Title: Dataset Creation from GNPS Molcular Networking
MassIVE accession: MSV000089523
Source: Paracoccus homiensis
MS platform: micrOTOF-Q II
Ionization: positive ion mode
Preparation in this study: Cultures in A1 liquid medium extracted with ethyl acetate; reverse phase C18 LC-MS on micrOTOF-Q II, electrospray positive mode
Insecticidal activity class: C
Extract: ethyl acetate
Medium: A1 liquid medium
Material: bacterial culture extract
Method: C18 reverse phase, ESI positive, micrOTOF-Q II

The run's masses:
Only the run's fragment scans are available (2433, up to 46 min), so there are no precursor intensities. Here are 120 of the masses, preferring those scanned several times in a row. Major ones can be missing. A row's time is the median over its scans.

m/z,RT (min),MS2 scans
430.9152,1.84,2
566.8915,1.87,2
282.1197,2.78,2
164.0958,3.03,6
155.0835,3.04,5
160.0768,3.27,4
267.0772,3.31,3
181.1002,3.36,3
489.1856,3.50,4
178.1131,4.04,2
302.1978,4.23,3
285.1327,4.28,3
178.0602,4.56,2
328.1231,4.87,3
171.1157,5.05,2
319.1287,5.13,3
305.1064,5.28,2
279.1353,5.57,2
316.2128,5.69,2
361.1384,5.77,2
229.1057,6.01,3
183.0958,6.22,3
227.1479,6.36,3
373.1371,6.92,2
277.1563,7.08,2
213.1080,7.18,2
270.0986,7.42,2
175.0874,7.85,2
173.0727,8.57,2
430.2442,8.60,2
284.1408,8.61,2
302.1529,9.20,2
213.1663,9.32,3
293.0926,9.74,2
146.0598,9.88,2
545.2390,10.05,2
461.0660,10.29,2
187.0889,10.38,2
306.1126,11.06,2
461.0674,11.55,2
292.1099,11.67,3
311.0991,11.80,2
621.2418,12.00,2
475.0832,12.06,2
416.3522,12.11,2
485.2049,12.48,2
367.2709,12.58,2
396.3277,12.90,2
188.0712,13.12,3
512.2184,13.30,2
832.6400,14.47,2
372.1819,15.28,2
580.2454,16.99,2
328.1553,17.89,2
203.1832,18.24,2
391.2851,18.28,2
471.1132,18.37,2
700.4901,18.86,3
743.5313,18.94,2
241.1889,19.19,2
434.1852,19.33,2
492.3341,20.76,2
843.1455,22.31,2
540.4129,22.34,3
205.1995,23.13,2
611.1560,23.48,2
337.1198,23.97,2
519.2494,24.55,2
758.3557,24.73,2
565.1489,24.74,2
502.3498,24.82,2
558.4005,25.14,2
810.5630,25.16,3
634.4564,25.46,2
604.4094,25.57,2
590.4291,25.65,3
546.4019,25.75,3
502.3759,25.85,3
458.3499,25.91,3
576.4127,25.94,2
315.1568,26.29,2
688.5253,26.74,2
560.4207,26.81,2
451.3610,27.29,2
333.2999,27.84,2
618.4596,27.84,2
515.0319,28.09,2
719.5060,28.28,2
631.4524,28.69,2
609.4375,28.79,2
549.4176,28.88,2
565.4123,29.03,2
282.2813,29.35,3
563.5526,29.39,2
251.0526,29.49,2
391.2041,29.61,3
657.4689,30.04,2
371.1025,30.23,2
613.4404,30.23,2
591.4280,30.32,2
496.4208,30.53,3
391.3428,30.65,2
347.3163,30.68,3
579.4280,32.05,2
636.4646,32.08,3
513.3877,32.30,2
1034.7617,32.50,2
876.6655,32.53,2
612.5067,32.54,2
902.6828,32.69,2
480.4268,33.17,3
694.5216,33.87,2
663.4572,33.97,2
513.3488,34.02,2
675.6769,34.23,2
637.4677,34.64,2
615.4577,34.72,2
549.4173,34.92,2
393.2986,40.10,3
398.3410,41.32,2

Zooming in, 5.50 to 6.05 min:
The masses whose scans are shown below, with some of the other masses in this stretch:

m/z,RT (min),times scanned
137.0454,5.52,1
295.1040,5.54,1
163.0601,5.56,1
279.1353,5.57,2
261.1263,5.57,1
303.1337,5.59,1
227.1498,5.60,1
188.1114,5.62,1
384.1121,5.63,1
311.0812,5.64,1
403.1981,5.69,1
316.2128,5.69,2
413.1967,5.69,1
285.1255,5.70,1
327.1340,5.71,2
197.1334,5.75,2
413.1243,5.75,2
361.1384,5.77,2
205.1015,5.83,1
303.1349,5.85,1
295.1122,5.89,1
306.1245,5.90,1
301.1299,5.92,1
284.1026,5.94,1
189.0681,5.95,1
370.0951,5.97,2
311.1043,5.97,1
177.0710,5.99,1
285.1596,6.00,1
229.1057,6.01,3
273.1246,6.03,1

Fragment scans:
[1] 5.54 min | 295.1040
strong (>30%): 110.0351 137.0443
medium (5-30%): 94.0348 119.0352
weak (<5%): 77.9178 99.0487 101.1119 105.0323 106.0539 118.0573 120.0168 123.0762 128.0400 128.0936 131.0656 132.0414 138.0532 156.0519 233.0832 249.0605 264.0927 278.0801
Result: Ion C12H15N4O5+, likely [M+H]+ of C12H14N4O5; structure open.
Assigned peaks: 110.0351 = C4H4N3O+ (C8H11NO4 lost); 119.0352 = C5H3N4+ (C7H12O5 lost)

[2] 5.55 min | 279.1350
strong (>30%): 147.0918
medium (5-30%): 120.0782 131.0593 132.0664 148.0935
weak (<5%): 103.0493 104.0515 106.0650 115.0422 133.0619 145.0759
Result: Likely alpha-ribazole, Cc1cc2ncn(C3OC(CO)C(O)C3O)c2cc1C (C14H18N2O4, [M+H]+). Likely class: Nucleoside and nucleotide analogues.
Ranked candidates for C14H18N2O4 [M+H]+: 81% alpha-ribazole, Cc1cc2ncn(C3OC(CO)C(O)C3O)c2cc1C; 19% other
Assigned peaks: 131.0593 = C8H7N2+ (C6H12O4 lost); 147.0918 = C9H11N2+ (*n1cnc2cc(C)c(C)cc21)

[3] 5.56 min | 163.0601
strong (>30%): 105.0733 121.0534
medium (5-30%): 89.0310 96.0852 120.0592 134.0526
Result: Tentative composition C6H11O5+. Some main peaks are unassigned, so the spectrum may be mixed.

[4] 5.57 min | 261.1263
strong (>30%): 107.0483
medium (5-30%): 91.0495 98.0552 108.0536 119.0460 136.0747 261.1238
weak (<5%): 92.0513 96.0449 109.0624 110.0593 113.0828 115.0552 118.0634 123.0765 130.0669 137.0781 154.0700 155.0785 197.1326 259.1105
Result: cyclo(tyrosyl-prolyl), O=C1NC(Cc2ccc(O)cc2)C(=O)N2CCCC12 or a close isomer (C14H16N2O3, [M+H]+). Likely class: Carboxylic acids and derivatives.
Assigned peaks: 91.0495 = C2H7N2O2+ (C12H10O lost); 107.0483 = C7H7O+ (C7H10N2O2 lost); 136.0747 = C8H10NO+ (C6H7NO2 lost); 261.1238 = precursor

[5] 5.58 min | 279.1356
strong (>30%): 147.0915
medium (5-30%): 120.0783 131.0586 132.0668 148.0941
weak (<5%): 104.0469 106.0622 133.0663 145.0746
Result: Likely alpha-ribazole, Cc1cc2ncn(C3OC(CO)C(O)C3O)c2cc1C (C14H18N2O4, [M+H]+). Likely class: Nucleoside and nucleotide analogues.
Ranked candidates for C14H18N2O4 [M+H]+: 81% alpha-ribazole, Cc1cc2ncn(C3OC(CO)C(O)C3O)c2cc1C; 19% other
Assigned peaks: 132.0668 = C8H8N2+•; 147.0915 = C9H11N2+ (*n1cnc2cc(C)c(C)cc21)

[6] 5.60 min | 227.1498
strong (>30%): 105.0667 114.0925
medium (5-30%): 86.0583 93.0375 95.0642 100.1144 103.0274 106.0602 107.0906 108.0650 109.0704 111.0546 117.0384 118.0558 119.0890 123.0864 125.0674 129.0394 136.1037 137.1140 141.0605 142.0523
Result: By mass alone: 111.0546 C5H7N2O+.

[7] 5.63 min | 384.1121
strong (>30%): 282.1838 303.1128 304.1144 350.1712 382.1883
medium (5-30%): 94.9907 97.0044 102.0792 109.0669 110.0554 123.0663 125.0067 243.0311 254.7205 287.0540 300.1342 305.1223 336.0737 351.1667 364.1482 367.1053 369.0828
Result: Unknown.

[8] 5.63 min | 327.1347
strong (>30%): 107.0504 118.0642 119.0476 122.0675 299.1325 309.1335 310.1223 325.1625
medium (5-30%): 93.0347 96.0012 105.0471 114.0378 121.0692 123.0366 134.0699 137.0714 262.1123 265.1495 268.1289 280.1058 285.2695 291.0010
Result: By mass alone: 118.0642 C8H8N+.

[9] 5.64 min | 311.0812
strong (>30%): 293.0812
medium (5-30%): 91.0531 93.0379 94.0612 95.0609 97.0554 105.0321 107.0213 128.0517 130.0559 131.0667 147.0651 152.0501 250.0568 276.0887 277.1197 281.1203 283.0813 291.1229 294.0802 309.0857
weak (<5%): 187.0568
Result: By mass alone: 95.0609 C5H7N2+, 91.0531 C7H7+.

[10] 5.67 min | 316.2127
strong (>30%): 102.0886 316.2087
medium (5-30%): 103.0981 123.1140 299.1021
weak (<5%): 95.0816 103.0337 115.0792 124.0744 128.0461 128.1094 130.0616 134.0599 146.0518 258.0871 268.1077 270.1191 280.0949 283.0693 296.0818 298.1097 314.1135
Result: Tentative composition C16H30NO5+. The call may need more than this one scan.

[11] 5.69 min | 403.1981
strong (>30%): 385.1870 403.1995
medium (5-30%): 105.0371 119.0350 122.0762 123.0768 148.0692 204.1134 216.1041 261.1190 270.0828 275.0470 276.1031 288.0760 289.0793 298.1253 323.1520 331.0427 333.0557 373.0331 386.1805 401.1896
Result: Candidate ion formulas, none certain: C23H26F3N2O+ 0.92. Top candidate: [M+H]+ of C23H25F3N2O. If C23H26F3N2O+: peaks explained: 385.1870 C23H24F3N2+, 323.1520 C20H20FN2O+, 122.0762 C5H10F2N+.

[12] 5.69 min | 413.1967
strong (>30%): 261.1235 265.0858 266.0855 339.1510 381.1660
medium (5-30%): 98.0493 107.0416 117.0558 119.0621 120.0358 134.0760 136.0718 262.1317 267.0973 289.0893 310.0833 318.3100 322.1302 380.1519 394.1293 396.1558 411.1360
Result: Losses from the precursor: CH4O to 381.1660, C3H9NO2 to 322.1302.

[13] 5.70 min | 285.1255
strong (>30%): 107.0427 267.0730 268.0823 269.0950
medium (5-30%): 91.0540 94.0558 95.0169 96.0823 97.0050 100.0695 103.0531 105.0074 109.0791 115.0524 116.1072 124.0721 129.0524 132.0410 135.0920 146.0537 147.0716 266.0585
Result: By mass alone: 116.1072 C6H14NO+, 103.0531 C8H7+, 91.0540 C7H7+.

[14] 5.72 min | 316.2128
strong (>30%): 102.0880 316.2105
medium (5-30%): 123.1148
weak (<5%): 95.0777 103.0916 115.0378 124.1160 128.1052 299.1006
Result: Tentative composition C16H30NO5+. The call may need more than this one scan.

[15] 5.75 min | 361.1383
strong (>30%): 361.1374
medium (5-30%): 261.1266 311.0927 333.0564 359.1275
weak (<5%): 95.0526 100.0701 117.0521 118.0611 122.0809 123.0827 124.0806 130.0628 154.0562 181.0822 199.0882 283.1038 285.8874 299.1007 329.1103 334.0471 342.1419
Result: Losses from the precursor: CH4O to 329.1103. By mass alone: 122.0809 C4H12NO3+.

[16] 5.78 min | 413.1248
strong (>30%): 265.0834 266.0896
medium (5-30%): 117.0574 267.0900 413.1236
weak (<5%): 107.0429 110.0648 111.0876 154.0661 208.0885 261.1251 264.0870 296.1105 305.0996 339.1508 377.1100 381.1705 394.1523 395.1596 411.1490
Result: No confident match or formula.

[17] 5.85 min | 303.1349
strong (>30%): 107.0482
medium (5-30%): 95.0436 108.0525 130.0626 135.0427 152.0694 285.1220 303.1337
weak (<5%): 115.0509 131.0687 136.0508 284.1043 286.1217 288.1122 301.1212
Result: Ion C16H19N2O4+, likely [M+H]+ of C16H18N2O4; structure open.
Assigned peaks: 107.0482 = C7H7O+ (C9H12N2O3 lost); 135.0427 = C8H7O2+ (C8H12N2O2 lost); 152.0694 = C8H10NO2+ (C8H9NO2 lost); 285.1220 = C16H17N2O3+ (H2O lost); 303.1337 = precursor

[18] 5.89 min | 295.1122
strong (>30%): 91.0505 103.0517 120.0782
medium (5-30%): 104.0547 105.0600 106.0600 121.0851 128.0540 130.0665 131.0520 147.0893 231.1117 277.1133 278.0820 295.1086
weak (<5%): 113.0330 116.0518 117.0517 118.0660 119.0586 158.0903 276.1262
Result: Tentative composition C14H19N2O3S+.

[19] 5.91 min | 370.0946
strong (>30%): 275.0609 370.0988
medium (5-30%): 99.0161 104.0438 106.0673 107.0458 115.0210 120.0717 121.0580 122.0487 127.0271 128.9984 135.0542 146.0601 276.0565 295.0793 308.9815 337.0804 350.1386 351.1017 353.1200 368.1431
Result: Not annotated.

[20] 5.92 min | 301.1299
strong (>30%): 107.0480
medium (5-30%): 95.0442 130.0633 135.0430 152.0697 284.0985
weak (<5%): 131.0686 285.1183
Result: Candidate ion formulas, none certain: C15H17N4O3+ 0.55. Top candidate: [M+H]+ of C15H16N4O3. If C15H17N4O3+: fragment formulas: 152.0697 C8H10NO2+, 135.0430 C8H7O2+, 107.0480 C7H7O+.

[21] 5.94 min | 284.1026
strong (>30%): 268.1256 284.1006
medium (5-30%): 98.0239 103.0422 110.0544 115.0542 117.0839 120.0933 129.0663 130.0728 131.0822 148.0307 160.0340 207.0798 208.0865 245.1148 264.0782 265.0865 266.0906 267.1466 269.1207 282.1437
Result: Losses from the precursor: H2O to 266.0906. By mass alone: 115.0542 C9H7+, 98.0239 C4H4NO2+.

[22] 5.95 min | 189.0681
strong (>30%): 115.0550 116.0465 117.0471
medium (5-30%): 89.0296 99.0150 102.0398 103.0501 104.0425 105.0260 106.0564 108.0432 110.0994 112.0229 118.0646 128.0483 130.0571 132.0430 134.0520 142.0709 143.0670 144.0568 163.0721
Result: Unassigned.

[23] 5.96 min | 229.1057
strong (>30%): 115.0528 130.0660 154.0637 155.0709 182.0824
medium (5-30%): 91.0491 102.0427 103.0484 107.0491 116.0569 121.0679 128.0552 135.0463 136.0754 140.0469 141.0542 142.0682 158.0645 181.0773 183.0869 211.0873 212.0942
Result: By mass alone: 136.0754 C8H10NO+, 107.0491 C7H7O+.

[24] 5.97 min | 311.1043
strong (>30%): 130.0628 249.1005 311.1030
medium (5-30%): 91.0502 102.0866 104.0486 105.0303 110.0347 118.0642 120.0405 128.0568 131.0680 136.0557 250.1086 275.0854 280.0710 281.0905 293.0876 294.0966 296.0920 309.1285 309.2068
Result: Losses from the precursor: CH2O to 281.0905. By mass alone: 118.0642 C8H8N+, 104.0486 C7H6N+. Candidate ion formulas, none certain: C17H15N2O4+ 0.18.

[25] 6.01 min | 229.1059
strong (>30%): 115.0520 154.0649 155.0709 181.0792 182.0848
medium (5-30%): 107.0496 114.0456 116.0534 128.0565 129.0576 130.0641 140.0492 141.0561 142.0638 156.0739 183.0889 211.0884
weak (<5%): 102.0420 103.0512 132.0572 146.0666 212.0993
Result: By mass alone: 142.0638 C10H8N+, 130.0641 C9H8N+, 107.0496 C7H7O+.

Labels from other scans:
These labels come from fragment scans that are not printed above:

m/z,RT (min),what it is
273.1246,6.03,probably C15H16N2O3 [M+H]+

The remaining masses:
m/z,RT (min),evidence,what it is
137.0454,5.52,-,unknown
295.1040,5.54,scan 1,probably C12H14N4O5 [M+H]+
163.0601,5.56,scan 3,tentatively C6H11O5+ (the spectrum may be mixed)
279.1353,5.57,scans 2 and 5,"likely alpha-ribazole, C14H18N2O4 [M+H]+"
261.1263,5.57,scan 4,"cyclo(tyrosyl-prolyl) or an isomer, C14H16N2O3 [M+H]+"
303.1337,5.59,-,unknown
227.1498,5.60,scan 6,unknown
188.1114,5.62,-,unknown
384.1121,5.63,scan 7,unknown
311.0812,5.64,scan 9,unknown
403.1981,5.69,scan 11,unknown
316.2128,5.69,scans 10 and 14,tentatively C16H30NO5+
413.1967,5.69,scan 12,unknown
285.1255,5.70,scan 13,unknown
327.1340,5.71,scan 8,unknown
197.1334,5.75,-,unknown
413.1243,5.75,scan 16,unknown
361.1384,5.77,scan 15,unknown
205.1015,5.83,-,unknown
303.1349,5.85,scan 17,probably C16H18N2O4 [M+H]+
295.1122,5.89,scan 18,tentatively C14H19N2O3S+
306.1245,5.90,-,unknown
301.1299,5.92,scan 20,unknown
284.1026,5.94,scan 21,unknown
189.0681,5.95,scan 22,unknown
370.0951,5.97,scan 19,unknown
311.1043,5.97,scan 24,unknown
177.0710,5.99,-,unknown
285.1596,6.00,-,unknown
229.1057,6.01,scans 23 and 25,unknown